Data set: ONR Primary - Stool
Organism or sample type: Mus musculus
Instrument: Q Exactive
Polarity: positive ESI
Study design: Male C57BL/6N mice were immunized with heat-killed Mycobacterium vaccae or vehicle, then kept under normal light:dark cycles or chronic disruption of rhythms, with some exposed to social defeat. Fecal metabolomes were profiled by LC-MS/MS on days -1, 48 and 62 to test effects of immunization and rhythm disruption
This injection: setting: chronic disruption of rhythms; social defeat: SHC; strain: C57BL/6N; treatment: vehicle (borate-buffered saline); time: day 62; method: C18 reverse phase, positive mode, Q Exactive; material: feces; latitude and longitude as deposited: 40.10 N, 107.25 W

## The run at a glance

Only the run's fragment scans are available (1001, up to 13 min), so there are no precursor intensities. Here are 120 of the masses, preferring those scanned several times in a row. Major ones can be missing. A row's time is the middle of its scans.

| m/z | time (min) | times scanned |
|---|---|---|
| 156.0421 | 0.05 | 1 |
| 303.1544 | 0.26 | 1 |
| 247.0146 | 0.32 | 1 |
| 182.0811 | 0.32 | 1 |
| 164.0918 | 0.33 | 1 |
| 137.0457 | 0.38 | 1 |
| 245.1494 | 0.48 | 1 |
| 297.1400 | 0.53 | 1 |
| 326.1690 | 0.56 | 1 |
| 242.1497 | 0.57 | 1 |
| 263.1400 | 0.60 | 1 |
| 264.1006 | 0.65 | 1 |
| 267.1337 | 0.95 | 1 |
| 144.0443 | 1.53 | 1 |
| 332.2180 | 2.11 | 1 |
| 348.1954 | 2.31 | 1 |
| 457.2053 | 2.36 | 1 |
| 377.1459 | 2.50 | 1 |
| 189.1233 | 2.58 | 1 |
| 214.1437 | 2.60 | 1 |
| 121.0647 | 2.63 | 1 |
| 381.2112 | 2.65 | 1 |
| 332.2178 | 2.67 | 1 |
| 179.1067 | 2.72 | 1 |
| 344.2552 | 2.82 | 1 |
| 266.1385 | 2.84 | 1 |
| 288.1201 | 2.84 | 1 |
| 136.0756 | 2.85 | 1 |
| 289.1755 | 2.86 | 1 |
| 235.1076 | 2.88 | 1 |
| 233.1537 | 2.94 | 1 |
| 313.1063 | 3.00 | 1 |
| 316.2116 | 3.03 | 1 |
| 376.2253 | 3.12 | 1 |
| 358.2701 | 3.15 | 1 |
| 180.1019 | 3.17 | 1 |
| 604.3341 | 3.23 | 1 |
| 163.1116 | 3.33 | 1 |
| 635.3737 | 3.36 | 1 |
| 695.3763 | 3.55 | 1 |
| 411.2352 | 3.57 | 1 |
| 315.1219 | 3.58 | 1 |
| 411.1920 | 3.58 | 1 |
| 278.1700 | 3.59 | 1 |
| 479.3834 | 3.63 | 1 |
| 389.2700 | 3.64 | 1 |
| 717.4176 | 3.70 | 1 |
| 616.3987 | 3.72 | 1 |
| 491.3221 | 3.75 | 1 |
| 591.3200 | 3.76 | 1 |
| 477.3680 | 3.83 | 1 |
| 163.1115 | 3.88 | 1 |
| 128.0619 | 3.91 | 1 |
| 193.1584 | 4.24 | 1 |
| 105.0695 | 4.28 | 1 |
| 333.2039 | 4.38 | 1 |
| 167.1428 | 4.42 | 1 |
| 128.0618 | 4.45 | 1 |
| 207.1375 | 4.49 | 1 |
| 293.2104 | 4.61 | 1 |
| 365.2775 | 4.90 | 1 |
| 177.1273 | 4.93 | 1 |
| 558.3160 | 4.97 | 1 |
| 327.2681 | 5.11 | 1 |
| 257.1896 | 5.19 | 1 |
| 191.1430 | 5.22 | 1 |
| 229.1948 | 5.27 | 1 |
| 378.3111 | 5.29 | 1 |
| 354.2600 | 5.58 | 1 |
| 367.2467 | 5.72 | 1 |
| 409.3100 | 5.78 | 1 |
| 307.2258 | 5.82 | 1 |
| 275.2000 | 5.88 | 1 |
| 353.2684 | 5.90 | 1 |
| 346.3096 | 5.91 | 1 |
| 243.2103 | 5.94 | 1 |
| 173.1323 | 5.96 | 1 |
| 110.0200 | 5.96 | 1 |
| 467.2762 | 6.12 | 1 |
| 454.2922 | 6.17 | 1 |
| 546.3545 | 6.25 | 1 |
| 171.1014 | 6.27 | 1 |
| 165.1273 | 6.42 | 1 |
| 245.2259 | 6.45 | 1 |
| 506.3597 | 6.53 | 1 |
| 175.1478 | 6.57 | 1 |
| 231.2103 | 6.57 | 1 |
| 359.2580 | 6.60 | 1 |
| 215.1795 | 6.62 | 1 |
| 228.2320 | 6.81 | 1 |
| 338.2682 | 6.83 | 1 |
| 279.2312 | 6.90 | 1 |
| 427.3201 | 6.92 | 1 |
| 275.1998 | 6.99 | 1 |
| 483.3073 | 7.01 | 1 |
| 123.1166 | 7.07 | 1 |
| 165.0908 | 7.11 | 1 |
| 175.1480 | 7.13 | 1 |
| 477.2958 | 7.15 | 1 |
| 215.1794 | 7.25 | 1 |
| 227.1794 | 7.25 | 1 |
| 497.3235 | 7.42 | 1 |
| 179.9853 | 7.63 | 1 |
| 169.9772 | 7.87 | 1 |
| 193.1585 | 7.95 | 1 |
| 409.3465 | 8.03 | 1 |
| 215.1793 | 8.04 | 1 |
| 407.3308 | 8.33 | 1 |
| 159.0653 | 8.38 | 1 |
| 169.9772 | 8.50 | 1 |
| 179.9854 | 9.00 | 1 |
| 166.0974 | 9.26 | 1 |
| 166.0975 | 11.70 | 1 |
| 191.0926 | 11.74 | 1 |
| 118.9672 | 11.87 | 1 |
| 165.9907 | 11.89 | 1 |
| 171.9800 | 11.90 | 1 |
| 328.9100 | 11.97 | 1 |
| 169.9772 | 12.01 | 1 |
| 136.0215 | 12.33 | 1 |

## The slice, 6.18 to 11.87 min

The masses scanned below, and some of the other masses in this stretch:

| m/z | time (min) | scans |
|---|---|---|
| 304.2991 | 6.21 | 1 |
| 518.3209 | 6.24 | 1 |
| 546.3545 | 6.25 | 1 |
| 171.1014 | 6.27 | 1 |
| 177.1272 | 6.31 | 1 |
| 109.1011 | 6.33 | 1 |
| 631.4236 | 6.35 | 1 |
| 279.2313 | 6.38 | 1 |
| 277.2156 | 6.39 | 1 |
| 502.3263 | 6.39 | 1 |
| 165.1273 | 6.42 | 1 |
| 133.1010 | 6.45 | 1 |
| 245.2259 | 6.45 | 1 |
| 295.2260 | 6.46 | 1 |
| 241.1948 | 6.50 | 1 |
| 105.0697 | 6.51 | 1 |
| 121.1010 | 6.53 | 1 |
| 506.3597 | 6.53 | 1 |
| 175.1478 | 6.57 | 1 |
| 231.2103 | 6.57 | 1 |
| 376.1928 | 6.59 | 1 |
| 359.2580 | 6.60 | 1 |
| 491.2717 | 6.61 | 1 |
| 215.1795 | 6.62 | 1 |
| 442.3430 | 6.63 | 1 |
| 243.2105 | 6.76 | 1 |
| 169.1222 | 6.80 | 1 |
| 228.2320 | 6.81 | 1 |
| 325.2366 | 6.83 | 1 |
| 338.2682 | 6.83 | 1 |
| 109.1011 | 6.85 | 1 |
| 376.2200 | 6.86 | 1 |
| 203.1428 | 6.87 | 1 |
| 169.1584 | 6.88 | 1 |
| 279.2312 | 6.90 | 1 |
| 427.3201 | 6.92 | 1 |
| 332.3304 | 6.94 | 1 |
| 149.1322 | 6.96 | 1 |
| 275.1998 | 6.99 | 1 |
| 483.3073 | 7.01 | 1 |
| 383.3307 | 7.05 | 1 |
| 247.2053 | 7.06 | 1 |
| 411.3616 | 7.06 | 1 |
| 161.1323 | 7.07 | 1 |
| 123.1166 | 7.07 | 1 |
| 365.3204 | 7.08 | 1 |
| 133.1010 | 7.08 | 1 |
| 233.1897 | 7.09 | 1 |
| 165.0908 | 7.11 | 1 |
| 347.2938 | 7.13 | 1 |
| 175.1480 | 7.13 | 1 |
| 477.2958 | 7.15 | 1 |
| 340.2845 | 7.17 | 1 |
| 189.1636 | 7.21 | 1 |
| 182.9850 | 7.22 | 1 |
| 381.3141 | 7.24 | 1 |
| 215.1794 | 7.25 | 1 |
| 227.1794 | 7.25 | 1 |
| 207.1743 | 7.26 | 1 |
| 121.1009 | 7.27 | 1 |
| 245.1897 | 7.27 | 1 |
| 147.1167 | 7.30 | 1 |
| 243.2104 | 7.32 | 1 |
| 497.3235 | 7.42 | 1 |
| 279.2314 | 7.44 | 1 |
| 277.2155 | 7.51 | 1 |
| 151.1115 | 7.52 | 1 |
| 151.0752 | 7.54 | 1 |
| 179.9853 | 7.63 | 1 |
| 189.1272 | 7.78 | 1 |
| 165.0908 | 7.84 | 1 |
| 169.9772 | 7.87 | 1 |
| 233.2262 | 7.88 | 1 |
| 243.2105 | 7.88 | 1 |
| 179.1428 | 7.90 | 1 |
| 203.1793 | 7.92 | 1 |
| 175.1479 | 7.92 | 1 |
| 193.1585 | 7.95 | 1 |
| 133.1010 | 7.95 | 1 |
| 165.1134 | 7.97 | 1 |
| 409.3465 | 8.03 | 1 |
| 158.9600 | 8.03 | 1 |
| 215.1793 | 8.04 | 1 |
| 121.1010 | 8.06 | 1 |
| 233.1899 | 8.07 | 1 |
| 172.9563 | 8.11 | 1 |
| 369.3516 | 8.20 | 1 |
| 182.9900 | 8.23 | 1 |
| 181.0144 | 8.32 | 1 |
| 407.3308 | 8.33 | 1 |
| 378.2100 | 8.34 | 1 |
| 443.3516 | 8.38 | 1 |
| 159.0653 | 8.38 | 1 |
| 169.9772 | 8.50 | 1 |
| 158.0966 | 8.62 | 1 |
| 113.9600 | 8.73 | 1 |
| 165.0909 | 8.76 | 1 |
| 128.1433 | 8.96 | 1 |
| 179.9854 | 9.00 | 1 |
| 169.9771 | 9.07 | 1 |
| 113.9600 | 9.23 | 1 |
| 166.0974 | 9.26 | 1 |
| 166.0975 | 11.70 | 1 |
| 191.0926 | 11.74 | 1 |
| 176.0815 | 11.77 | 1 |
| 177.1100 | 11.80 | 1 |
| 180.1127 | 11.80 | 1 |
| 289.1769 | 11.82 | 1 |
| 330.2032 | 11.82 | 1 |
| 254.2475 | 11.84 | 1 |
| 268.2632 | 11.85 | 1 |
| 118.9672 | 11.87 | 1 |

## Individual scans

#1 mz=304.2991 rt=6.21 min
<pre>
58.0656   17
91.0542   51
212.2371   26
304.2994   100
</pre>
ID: Ion formula C21H38N+; adduct and structure open. Likely class: Benzene and substituted derivatives.
Annotated peaks: 58.0656: C3H8N+; 91.0542: C7H7+; 212.2371: C14H30N+ loss of C7H8; 304.2994: C21H38N+ precursor

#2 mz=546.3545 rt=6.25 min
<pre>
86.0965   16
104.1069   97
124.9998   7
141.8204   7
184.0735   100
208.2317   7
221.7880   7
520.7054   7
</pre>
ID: [M+H]+ of LPC 20:3, C28H52NO7P (rule-based lipid annotation).
Annotated peaks: 86.0965: C5H12N+; 104.1069: C5H14NO+; 124.9998: C2H6O4P+; 184.0735: C5H15NO4P+

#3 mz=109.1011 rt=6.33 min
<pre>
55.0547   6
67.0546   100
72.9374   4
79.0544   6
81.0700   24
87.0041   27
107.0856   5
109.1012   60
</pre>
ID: Ion formula C8H13+; adduct and structure open.
Annotated peaks: 55.0547: C4H7+ loss of C4H6; 67.0546: C5H7+ loss of C3H6; 79.0544: C6H7+ loss of C2H6; 81.0700: C6H9+ loss of C2H4; 109.1012: C8H13+ precursor

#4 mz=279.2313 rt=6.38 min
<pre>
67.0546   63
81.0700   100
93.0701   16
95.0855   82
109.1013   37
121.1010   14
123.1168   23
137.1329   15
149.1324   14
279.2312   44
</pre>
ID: Ion formula C18H31O2+; adduct and structure open. Likely class: Fatty Acyls.
Annotated peaks: 67.0546: C5H7+; 81.0700: C6H9+ loss of C12H22O2; 93.0701: C7H9+ loss of C11H22O2; 95.0855: C7H11+ loss of C11H20O2; 109.1013: C8H13+ loss of C10H18O2; 121.1010: C9H13+ loss of C9H18O2; 123.1168: C9H15+ loss of C9H16O2; 137.1329: C10H17+ loss of C8H14O2; 149.1324: C11H17+ loss of C7H14O2; 279.2312: C18H31O2+ precursor

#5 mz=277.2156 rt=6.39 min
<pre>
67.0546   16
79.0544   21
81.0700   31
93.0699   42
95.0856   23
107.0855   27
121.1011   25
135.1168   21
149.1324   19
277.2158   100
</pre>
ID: Ion formula C18H29O2+; adduct and structure open.
Annotated peaks: 67.0546: C5H7+; 79.0544: C6H7+ loss of C12H22O2; 81.0700: C6H9+ loss of C12H20O2; 93.0699: C7H9+ loss of C11H20O2; 95.0856: C7H11+ loss of C11H18O2; 107.0855: C8H11+ loss of C10H18O2; 121.1011: C9H13+ loss of C9H16O2; 135.1168: C10H15+ loss of C8H14O2; 149.1324: C11H17+ loss of C7H12O2; 277.2158: C18H29O2+ precursor

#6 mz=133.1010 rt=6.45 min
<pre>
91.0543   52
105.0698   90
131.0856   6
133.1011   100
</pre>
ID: Ion formula C10H13+; adduct and structure open.
Annotated peaks: 91.0543: C7H7+ loss of C3H6; 105.0698: C8H9+ loss of C2H4; 133.1011: C10H13+ precursor

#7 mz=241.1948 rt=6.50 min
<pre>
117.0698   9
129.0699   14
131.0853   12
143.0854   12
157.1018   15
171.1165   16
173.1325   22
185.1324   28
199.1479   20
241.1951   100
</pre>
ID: Ion formula C18H25+; adduct and structure open.
Annotated peaks: 117.0698: C9H9+ loss of C9H16; 129.0699: C10H9+ loss of C8H16; 131.0853: C10H11+ loss of C8H14; 143.0854: C11H11+ loss of C7H14; 157.1018: C12H13+ loss of C6H12; 171.1165: C13H15+ loss of C5H10; 173.1325: C13H17+ loss of C5H8; 185.1324: C14H17+ loss of C4H8; 199.1479: C15H19+ loss of C3H6; 241.1951: C18H25+ precursor

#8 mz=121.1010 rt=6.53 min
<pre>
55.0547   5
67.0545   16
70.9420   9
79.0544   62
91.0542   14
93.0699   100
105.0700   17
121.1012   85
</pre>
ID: Ion formula C9H13+; adduct and structure open. May be an in-source fragment.
Annotated peaks: 55.0547: C4H7+ loss of C5H6; 67.0545: C5H7+ loss of C4H6; 79.0544: C6H7+ loss of C3H6; 91.0542: C7H7+ loss of C2H6; 93.0699: C7H9+ loss of C2H4; 105.0700: C8H9+ loss of CH4; 121.1012: C9H13+ precursor

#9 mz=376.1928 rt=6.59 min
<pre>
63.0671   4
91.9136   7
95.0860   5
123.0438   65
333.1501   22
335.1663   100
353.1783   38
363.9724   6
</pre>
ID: Small ions: 123.0438 C7H7O2+, 95.0860 C7H11+.

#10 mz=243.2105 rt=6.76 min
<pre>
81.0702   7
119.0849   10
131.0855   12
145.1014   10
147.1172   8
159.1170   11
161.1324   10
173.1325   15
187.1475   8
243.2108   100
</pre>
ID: Ion formula C18H27+; adduct and structure open.
Structure candidates for C18H26 [M+H]+, most likely first: octadeca-8,10-dien-6,12-diyne, CCCCCC#CC=CC=CC#CCCCCC 0.10; something else 0.90
Annotated peaks: 81.0702: C6H9+ loss of C12H18; 119.0849: C9H11+ loss of C9H16; 131.0855: C10H11+ loss of C8H16; 145.1014: C11H13+ loss of C7H14; 147.1172: C11H15+ loss of C7H12; 159.1170: C12H15+ loss of C6H12; 161.1324: C12H17+ loss of C6H10; 173.1325: C13H17+ loss of C5H10; 187.1475: C14H19+ loss of C4H8; 243.2108: C18H27+ precursor

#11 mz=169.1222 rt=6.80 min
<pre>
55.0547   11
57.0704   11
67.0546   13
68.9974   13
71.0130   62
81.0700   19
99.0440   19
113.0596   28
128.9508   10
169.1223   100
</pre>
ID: Ion formula C10H17O2+; adduct and structure open.
Annotated peaks: 55.0547: C4H7+ loss of C6H10O2; 57.0704: C4H9+ loss of C6H8O2; 67.0546: C5H7+ loss of C5H10O2; 68.9974: C3HO2+ loss of C7H16; 71.0130: C3H3O2+ loss of C7H14; 81.0700: C6H9+ loss of C4H8O2; 99.0440: C5H7O2+ loss of C5H10; 113.0596: C6H9O2+ loss of C4H8; 169.1223: C10H17O2+ precursor

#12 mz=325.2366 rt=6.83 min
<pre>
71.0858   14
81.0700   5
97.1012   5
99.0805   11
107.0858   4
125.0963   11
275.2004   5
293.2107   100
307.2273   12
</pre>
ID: Ion formula C19H33O4+; adduct and structure open. Likely class: Fatty Acyls.
Annotated peaks: 71.0858: C5H11+; 81.0700: C6H9+; 97.1012: C7H13+; 99.0805: C6H11O+; 107.0858: C8H11+; 125.0963: C8H13O+; 275.2004: C18H27O2+; 293.2107: C18H29O3+ loss of CH4O; 307.2273: C19H31O3+ loss of H2O

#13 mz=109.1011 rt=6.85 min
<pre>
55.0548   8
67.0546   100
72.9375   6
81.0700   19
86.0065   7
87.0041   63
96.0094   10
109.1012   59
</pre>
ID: Ion formula C8H13+; adduct and structure open.
Annotated peaks: 55.0548: C4H7+ loss of C4H6; 67.0546: C5H7+ loss of C3H6; 81.0700: C6H9+ loss of C2H4; 109.1012: C8H13+ precursor

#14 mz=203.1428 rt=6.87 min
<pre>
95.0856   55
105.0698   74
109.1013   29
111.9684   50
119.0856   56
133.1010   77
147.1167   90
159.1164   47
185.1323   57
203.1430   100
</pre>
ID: Ion formula C14H19O+; adduct and structure open.
Annotated peaks: 95.0856: C7H11+ loss of C7H8O; 105.0698: C8H9+ loss of C6H10O; 109.1013: C8H13+ loss of C6H6O; 119.0856: C9H11+ loss of C5H8O; 133.1010: C10H13+ loss of C4H6O; 147.1167: C11H15+ loss of C3H4O; 159.1164: C12H15+ loss of C2H4O; 185.1323: C14H17+ loss of H2O; 203.1430: C14H19O+ precursor

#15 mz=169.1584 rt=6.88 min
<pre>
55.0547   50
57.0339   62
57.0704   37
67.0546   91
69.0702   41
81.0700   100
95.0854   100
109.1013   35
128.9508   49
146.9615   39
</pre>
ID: Ion C11H21O+, likely [M+H]+ of C11H20O; structure open.
Structure candidates for C11H20O [M+H]+, most likely first: 2-undecenal, CCCCCCCCC=CC=O 0.18; something else 0.82
Annotated peaks: 55.0547: C4H7+ loss of C7H14O; 57.0339: C3H5O+ loss of C8H16; 57.0704: C4H9+ loss of C7H12O; 67.0546: C5H7+ loss of C6H14O; 69.0702: C5H9+ loss of C6H12O; 81.0700: C6H9+ loss of C5H12O; 95.0854: C7H11+ loss of C4H10O; 109.1013: C8H13+ loss of C3H8O

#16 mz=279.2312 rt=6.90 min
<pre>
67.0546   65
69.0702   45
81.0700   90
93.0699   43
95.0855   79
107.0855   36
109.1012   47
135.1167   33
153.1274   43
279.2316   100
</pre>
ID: Ion formula C18H31O2+; adduct and structure open. Likely class: Fatty Acyls. May be an in-source fragment.
Annotated peaks: 67.0546: C5H7+; 69.0702: C5H9+; 81.0700: C6H9+ loss of C12H22O2; 93.0699: C7H9+ loss of C11H22O2; 95.0855: C7H11+ loss of C11H20O2; 107.0855: C8H11+ loss of C10H20O2; 109.1012: C8H13+ loss of C10H18O2; 135.1167: C10H15+ loss of C8H16O2; 153.1274: C10H17O+ loss of C8H14O; 279.2316: C18H31O2+ precursor

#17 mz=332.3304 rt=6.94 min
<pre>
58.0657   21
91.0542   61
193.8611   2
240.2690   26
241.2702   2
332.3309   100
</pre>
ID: Ion formula C23H42N+; adduct and structure open.
Annotated peaks: 58.0657: C3H8N+; 91.0542: C7H7+; 240.2690: C16H34N+ loss of C7H8; 332.3309: C23H42N+ precursor

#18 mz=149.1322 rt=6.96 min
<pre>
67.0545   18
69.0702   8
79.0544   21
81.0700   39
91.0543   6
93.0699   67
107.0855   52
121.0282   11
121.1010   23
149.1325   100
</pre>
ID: Ion formula C11H17+; adduct and structure open.
Annotated peaks: 67.0545: C5H7+ loss of C6H10; 69.0702: C5H9+ loss of C6H8; 79.0544: C6H7+ loss of C5H10; 81.0700: C6H9+ loss of C5H8; 91.0543: C7H7+ loss of C4H10; 93.0699: C7H9+ loss of C4H8; 107.0855: C8H11+ loss of C3H6; 121.1010: C9H13+ loss of C2H4; 149.1325: C11H17+ precursor

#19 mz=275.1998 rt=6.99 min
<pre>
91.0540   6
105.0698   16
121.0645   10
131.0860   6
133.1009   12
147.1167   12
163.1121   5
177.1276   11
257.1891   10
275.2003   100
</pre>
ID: Ion formula C18H27O2+; adduct and structure open. Likely class: Fatty Acyls.
Annotated peaks: 91.0540: C7H7+ loss of C11H20O2; 105.0698: C8H9+ loss of C10H18O2; 121.0645: C8H9O+ loss of C10H18O; 131.0860: C10H11+ loss of C8H16O2; 133.1009: C10H13+ loss of C8H14O2; 147.1167: C11H15+ loss of C7H12O2; 163.1121: C11H15O+ loss of C7H12O; 177.1276: C12H17O+ loss of C6H10O; 257.1891: C18H25O+ loss of H2O; 275.2003: C18H27O2+ precursor

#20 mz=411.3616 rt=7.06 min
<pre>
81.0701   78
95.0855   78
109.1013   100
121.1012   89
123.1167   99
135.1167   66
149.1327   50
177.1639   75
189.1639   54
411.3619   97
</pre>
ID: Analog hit: Katonic acid methyl ester | COC(=O)C1(C)CCC2(C)CCC3(C)C(=CCC4C5(C)CCC(O)C(C)(C)C5CCC43C)C2C1 | [M+H-H2O]+ | delta -42.0106 | -C2H2O. That gives C29H47O+.
Annotated peaks: 81.0701: C6H9+; 95.0855: C7H11+; 109.1013: C8H13+; 121.1012: C9H13+; 123.1167: C9H15+; 135.1167: C10H15+; 149.1327: C11H17+; 177.1639: C13H21+; 189.1639: C14H21+; 411.3619: C29H47O+ precursor

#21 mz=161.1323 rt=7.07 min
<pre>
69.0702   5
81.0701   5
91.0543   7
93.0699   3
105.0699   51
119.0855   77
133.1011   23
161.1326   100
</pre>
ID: Ion formula C12H17+; adduct and structure open.
Annotated peaks: 69.0702: C5H9+ loss of C7H8; 81.0701: C6H9+ loss of C6H8; 91.0543: C7H7+ loss of C5H10; 93.0699: C7H9+ loss of C5H8; 105.0699: C8H9+ loss of C4H8; 119.0855: C9H11+ loss of C3H6; 133.1011: C10H13+ loss of C2H4; 161.1326: C12H17+ precursor

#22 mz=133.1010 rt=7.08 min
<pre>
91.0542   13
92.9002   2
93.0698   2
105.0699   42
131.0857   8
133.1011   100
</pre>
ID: Ion formula C10H13+; adduct and structure open.
Annotated peaks: 91.0542: C7H7+ loss of C3H6; 93.0698: C7H9+ loss of C3H4; 105.0699: C8H9+ loss of C2H4; 133.1011: C10H13+ precursor

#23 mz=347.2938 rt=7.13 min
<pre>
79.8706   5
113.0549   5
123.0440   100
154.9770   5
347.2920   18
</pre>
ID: Best ion formula, uncertain: C23H39O2+.
Structure candidates for C23H38O2 [M+H]+, most likely first: hexadecyl benzoate, CCCCCCCCCCCCCCCCOC(=O)c1ccccc1 0.22; 4-[(Z)-heptadec-10-enyl]benzene-1,2-diol, CCCCCCC=CCCCCCCCCCc1ccc(O)c(O)c1 0.07; something else 0.71
Annotated peaks: 123.0440: C7H7O2+; 347.2920: C23H39O2+ precursor

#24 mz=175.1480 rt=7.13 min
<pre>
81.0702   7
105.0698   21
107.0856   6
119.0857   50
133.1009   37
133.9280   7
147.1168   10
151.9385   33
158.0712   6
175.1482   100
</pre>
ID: Ion formula C13H19+; adduct and structure open.
Annotated peaks: 81.0702: C6H9+ loss of C7H10; 105.0698: C8H9+ loss of C5H10; 107.0856: C8H11+ loss of C5H8; 119.0857: C9H11+ loss of C4H8; 133.1009: C10H13+ loss of C3H6; 147.1168: C11H15+ loss of C2H4; 175.1482: C13H19+ precursor

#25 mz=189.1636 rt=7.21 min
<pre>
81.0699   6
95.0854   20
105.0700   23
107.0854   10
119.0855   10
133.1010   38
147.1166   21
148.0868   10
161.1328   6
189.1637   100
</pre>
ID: Ion formula C14H21+; adduct and structure open.
Annotated peaks: 81.0699: C6H9+ loss of C8H12; 95.0854: C7H11+ loss of C7H10; 105.0700: C8H9+ loss of C6H12; 107.0854: C8H11+ loss of C6H10; 119.0855: C9H11+ loss of C5H10; 133.1010: C10H13+ loss of C4H8; 147.1166: C11H15+ loss of C3H6; 161.1328: C12H17+ loss of C2H4; 189.1637: C14H21+ precursor

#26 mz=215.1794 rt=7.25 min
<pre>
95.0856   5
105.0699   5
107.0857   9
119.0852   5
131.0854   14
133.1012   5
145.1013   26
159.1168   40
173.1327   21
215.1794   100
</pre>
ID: Ion formula C16H23+; adduct and structure open.
Annotated peaks: 95.0856: C7H11+ loss of C9H12; 105.0699: C8H9+ loss of C8H14; 107.0857: C8H11+ loss of C8H12; 119.0852: C9H11+ loss of C7H12; 131.0854: C10H11+ loss of C6H12; 133.1012: C10H13+ loss of C6H10; 145.1013: C11H13+ loss of C5H10; 159.1168: C12H15+ loss of C4H8; 173.1327: C13H17+ loss of C3H6; 215.1794: C16H23+ precursor

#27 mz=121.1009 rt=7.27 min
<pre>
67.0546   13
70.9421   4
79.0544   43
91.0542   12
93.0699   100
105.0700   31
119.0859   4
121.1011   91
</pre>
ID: Ion formula C9H13+; adduct and structure open.
Annotated peaks: 67.0546: C5H7+ loss of C4H6; 79.0544: C6H7+ loss of C3H6; 91.0542: C7H7+ loss of C2H6; 93.0699: C7H9+ loss of C2H4; 105.0700: C8H9+ loss of CH4; 121.1011: C9H13+ precursor

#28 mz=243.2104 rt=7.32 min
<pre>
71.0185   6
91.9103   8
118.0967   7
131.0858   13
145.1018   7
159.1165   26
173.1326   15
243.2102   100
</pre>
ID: Ion formula C18H27+; adduct and structure open.
Structure candidates for C18H26 [M+H]+, most likely first: octadeca-8,10-dien-6,12-diyne, CCCCCC#CC=CC=CC#CCCCCC 0.10; something else 0.90
Annotated peaks: 131.0858: C10H11+ loss of C8H16; 145.1018: C11H13+ loss of C7H14; 159.1165: C12H15+ loss of C6H12; 173.1326: C13H17+ loss of C5H10; 243.2102: C18H27+ precursor

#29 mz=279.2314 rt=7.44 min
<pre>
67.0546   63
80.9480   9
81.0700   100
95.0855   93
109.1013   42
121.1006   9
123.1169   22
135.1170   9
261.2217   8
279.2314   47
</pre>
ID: Ion formula C18H31O2+; adduct and structure open.
Annotated peaks: 67.0546: C5H7+; 81.0700: C6H9+ loss of C12H22O2; 95.0855: C7H11+ loss of C11H20O2; 109.1013: C8H13+ loss of C10H18O2; 121.1006: C9H13+ loss of C9H18O2; 123.1169: C9H15+ loss of C9H16O2; 135.1170: C10H15+ loss of C8H16O2; 261.2217: C18H29O+ loss of H2O; 279.2314: C18H31O2+ precursor

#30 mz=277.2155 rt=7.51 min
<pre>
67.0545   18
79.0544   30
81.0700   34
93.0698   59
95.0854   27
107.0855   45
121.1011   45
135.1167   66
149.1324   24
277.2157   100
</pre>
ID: Ion formula C18H29O2+; adduct and structure open.
Annotated peaks: 67.0545: C5H7+; 79.0544: C6H7+ loss of C12H22O2; 81.0700: C6H9+ loss of C12H20O2; 93.0698: C7H9+ loss of C11H20O2; 95.0854: C7H11+ loss of C11H18O2; 107.0855: C8H11+ loss of C10H18O2; 121.1011: C9H13+ loss of C9H16O2; 135.1167: C10H15+ loss of C8H14O2; 149.1324: C11H17+ loss of C7H12O2; 277.2157: C18H29O2+ precursor

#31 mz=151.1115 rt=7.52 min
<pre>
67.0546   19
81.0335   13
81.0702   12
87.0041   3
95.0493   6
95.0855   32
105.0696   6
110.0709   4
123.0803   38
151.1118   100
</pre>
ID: Ion formula C10H15O+; adduct and structure open.
Annotated peaks: 67.0546: C5H7+ loss of C5H8O; 81.0335: C5H5O+ loss of C5H10; 81.0702: C6H9+ loss of C4H6O; 95.0493: C6H7O+ loss of C4H8; 95.0855: C7H11+ loss of C3H4O; 105.0696: C8H9+ loss of C2H6O; 123.0803: C8H11O+ loss of C2H4; 151.1118: C10H15O+ precursor

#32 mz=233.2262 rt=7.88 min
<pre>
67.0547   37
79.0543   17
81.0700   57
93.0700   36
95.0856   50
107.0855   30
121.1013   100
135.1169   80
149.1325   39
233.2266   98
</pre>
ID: Ion formula C17H29+; adduct and structure open.
Annotated peaks: 67.0547: C5H7+ loss of C12H22; 79.0543: C6H7+ loss of C11H22; 81.0700: C6H9+ loss of C11H20; 93.0700: C7H9+ loss of C10H20; 95.0856: C7H11+ loss of C10H18; 107.0855: C8H11+ loss of C9H18; 121.1013: C9H13+ loss of C8H16; 135.1169: C10H15+ loss of C7H14; 149.1325: C11H17+ loss of C6H12; 233.2266: C17H29+ precursor

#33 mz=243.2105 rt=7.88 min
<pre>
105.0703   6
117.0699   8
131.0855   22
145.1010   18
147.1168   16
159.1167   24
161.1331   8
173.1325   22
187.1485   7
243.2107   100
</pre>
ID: Ion formula C18H27+; adduct and structure open.
Annotated peaks: 105.0703: C8H9+ loss of C10H18; 117.0699: C9H9+ loss of C9H18; 131.0855: C10H11+ loss of C8H16; 145.1010: C11H13+ loss of C7H14; 147.1168: C11H15+ loss of C7H12; 159.1167: C12H15+ loss of C6H12; 161.1331: C12H17+ loss of C6H10; 173.1325: C13H17+ loss of C5H10; 187.1485: C14H19+ loss of C4H8; 243.2107: C18H27+ precursor

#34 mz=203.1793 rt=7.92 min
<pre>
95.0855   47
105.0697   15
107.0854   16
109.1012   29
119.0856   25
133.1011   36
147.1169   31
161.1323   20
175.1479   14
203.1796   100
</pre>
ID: Ion formula C15H23+; adduct and structure open.
Annotated peaks: 95.0855: C7H11+ loss of C8H12; 105.0697: C8H9+ loss of C7H14; 107.0854: C8H11+ loss of C7H12; 109.1012: C8H13+ loss of C7H10; 119.0856: C9H11+ loss of C6H12; 133.1011: C10H13+ loss of C5H10; 147.1169: C11H15+ loss of C4H8; 161.1323: C12H17+ loss of C3H6; 175.1479: C13H19+ loss of C2H4; 203.1796: C15H23+ precursor

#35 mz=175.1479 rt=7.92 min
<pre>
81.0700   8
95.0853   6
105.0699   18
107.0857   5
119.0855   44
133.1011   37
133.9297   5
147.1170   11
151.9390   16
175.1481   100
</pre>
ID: Ion formula C13H19+; adduct and structure open.
Annotated peaks: 81.0700: C6H9+ loss of C7H10; 95.0853: C7H11+ loss of C6H8; 105.0699: C8H9+ loss of C5H10; 107.0857: C8H11+ loss of C5H8; 119.0855: C9H11+ loss of C4H8; 133.1011: C10H13+ loss of C3H6; 147.1170: C11H15+ loss of C2H4; 175.1481: C13H19+ precursor

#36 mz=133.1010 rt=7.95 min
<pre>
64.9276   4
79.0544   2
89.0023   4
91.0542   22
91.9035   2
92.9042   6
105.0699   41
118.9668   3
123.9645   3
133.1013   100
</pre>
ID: Ion formula C10H13+; adduct and structure open.
Annotated peaks: 79.0544: C6H7+ loss of C4H6; 91.0542: C7H7+ loss of C3H6; 105.0699: C8H9+ loss of C2H4; 133.1013: C10H13+ precursor

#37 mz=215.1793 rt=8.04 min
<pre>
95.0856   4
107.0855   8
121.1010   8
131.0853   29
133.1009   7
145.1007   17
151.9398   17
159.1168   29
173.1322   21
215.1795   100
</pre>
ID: Ion formula C16H23+; adduct and structure open.
Annotated peaks: 95.0856: C7H11+ loss of C9H12; 107.0855: C8H11+ loss of C8H12; 121.1010: C9H13+ loss of C7H10; 131.0853: C10H11+ loss of C6H12; 133.1009: C10H13+ loss of C6H10; 145.1007: C11H13+ loss of C5H10; 159.1168: C12H15+ loss of C4H8; 173.1322: C13H17+ loss of C3H6; 215.1795: C16H23+ precursor

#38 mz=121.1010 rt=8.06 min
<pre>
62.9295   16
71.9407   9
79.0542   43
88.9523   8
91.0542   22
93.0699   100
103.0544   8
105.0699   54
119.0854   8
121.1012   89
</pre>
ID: Ion formula C9H13+; adduct and structure open.
Annotated peaks: 79.0542: C6H7+ loss of C3H6; 91.0542: C7H7+ loss of C2H6; 93.0699: C7H9+ loss of C2H4; 105.0699: C8H9+ loss of CH4; 121.1012: C9H13+ precursor

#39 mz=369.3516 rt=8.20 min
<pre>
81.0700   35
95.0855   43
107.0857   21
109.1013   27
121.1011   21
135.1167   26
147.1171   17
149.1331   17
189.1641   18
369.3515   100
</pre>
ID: Ion formula C27H45+; adduct and structure open. Likely class: Steroids and steroid derivatives.
Annotated peaks: 81.0700: C6H9+; 95.0855: C7H11+; 107.0857: C8H11+; 109.1013: C8H13+; 121.1011: C9H13+; 135.1167: C10H15+; 147.1171: C11H15+; 149.1331: C11H17+; 189.1641: C14H21+ loss of C13H24; 369.3515: C27H45+ precursor

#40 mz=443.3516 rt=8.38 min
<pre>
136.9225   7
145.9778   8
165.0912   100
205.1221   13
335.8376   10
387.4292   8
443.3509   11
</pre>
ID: Ion formula C29H47O3+; adduct and structure open. Likely class: Prenol lipids.
Structure candidates, most likely first: CC(C)=CCCC(C)=CCCC(C)=CCCC(C)(O)CCc1c(C)c(O)c(C)c(C)c1O as [M+H]+ 0.21; CC(C)=CCCC(C)=CCCC(C)=CCCC(C)(O)CCc1c(C)c(C)c(O)c(O)c1C as [M+H]+ 0.06; 13'-carboxy-alpha-tocopherol, Cc1c(C)c2c(c(C)c1O)CCC(C)(CCCC(C)CCCC(C)CCCC(C)C(=O)O)O2 as [M+H-H2O]+ 0.06; CC(C)=CCCC(C)=CCCC(C)=CCCC(C)(O)CCc1c(C)c(C)c(C)c(O)c1O as [M+H]+ 0.04; something else 0.63
Annotated peaks: 165.0912: C10H13O2+; 205.1221: C13H17O2+; 443.3509: C29H47O3+ precursor

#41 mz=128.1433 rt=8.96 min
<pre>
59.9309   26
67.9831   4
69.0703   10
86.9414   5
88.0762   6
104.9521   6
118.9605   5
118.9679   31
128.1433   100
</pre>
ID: Ion formula C8H18N+; adduct and structure open.

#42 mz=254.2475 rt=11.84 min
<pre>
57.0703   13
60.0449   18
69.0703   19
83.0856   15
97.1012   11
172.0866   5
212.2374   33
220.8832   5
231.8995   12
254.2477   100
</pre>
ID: Ion formula C16H32NO+; adduct and structure open.
Structure candidates, most likely first: N-[(Z)-tetradec-9-enyl]acetamide, CCCCC=CCCCCCCCCNC(C)=O as [M+H]+ 0.19; N-(3-hydroxytetradecan-2-yl)acetamide, CCCCCCCCCCCC(O)C(C)NC(C)=O as [M+H-H2O]+ 0.04; something else 0.77
Annotated peaks: 57.0703: C4H9+ loss of C12H23NO; 60.0449: C2H6NO+ loss of C14H26; 69.0703: C5H9+ loss of C11H23NO; 83.0856: C6H11+ loss of C10H21NO; 97.1012: C7H13+ loss of C9H19NO; 212.2374: C14H30N+ loss of C2H2O; 254.2477: C16H32NO+ precursor

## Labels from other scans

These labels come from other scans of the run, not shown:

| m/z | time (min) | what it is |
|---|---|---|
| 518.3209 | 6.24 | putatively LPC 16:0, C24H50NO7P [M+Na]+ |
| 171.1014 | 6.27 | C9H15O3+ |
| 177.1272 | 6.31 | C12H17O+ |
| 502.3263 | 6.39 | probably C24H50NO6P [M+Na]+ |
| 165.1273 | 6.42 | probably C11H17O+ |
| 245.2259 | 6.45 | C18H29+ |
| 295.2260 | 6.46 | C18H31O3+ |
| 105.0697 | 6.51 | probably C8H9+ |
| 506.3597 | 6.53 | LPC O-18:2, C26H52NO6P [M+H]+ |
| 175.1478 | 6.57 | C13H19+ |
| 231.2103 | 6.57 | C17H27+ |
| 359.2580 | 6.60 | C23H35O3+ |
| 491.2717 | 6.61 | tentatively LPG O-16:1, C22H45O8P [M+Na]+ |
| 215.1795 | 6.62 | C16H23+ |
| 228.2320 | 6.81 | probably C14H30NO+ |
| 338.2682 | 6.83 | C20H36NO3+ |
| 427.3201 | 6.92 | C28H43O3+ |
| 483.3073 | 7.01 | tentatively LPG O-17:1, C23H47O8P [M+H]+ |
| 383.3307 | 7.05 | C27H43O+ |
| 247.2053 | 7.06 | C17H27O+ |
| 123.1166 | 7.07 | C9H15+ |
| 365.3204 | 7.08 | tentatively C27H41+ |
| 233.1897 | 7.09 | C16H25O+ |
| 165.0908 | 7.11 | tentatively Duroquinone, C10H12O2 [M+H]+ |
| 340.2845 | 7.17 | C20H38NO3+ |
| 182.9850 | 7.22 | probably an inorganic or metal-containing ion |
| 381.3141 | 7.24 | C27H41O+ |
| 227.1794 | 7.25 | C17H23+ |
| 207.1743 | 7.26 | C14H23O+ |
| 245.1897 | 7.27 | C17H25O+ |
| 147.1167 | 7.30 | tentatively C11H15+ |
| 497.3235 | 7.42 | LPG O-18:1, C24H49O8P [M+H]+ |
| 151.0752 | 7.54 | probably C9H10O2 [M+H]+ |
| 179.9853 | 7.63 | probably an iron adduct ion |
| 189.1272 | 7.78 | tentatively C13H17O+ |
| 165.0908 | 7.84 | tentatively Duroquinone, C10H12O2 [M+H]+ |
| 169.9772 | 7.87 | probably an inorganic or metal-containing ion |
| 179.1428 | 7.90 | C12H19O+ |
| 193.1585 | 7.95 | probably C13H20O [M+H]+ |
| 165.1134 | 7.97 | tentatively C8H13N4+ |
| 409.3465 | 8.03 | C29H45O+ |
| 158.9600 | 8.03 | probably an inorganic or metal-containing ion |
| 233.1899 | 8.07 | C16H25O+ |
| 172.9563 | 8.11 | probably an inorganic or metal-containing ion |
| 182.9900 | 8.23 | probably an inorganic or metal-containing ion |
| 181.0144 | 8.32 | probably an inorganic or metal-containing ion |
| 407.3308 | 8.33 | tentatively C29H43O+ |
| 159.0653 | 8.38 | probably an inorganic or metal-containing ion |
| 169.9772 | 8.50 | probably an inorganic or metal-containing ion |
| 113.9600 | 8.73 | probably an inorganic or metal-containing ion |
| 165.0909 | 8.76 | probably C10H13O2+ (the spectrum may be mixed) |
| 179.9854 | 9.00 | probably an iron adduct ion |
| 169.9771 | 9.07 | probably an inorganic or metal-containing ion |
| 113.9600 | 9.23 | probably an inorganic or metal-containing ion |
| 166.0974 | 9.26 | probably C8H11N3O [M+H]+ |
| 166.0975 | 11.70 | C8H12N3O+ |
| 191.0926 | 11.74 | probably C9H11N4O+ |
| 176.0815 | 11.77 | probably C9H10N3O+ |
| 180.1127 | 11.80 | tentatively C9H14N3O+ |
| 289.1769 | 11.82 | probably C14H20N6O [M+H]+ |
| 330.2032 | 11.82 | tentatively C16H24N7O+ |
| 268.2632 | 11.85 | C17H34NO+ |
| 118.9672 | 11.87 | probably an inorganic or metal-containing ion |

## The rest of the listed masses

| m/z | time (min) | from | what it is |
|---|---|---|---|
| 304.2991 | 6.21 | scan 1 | C21H38N+ |
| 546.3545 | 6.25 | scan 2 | LPC 20:3, C28H52NO7P [M+H]+ |
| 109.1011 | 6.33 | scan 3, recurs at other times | C8H13+ (perhaps background, or a peak's tail) |
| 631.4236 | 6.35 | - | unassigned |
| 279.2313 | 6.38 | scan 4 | C18H31O2+ |
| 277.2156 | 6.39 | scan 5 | C18H29O2+ |
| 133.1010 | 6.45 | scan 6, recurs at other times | C10H13+ (perhaps background, or a peak's tail) |
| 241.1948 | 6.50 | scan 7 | C18H25+ |
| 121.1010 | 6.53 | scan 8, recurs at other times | C9H13+ (perhaps background, or a peak's tail) |
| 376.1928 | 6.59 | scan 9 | unassigned |
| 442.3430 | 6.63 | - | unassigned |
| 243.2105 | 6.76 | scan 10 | C18H27+ |
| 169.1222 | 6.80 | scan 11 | C10H17O2+ |
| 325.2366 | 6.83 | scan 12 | C19H33O4+ |
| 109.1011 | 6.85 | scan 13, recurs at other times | C8H13+ (perhaps background, or a peak's tail) |
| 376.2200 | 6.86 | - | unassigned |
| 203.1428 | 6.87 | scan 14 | C14H19O+ |
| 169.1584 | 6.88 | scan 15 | probably C11H20O [M+H]+ |
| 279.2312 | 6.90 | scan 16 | C18H31O2+ |
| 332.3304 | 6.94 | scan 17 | C23H42N+ |
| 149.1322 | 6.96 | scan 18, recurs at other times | C11H17+ (perhaps background, or a peak's tail) |
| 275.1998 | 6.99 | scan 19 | C18H27O2+ |
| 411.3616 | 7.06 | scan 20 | C29H47O+ |
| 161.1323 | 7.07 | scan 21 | C12H17+ |
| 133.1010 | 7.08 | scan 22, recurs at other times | C10H13+ (perhaps background, or a peak's tail) |
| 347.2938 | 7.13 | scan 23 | tentatively C23H39O2+ |
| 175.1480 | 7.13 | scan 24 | C13H19+ |
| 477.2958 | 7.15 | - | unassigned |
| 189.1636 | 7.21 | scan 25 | C14H21+ |
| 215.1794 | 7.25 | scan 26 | C16H23+ |
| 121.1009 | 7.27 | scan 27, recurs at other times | C9H13+ (perhaps background, or a peak's tail) |
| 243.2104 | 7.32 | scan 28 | C18H27+ |
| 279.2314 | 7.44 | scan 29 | C18H31O2+ |
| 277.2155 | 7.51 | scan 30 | C18H29O2+ |
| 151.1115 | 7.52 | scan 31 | C10H15O+ |
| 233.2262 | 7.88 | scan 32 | C17H29+ |
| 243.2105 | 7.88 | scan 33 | C18H27+ |
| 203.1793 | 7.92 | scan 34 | C15H23+ |
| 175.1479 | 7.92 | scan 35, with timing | probably [M+H-H2O]+ of the molecule that gives 193.1585 (C13H20O) |
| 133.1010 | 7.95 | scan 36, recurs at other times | C10H13+ (perhaps background, or a peak's tail) |
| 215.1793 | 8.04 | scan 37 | C16H23+ |
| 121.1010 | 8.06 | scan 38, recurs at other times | C9H13+ (perhaps background, or a peak's tail) |
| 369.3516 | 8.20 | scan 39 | C27H45+ |
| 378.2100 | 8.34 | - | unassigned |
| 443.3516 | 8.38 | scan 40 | C29H47O3+ |
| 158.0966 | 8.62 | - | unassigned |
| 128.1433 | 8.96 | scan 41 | probably C8H18N+ |
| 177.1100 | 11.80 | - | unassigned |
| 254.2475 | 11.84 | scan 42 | C16H32NO+ |

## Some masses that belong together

- At 7.95 min, 2 masses probably come from one molecule, C13H20O: 193.1585 [M+H]+ and 175.1479 [M+H-H2O]+.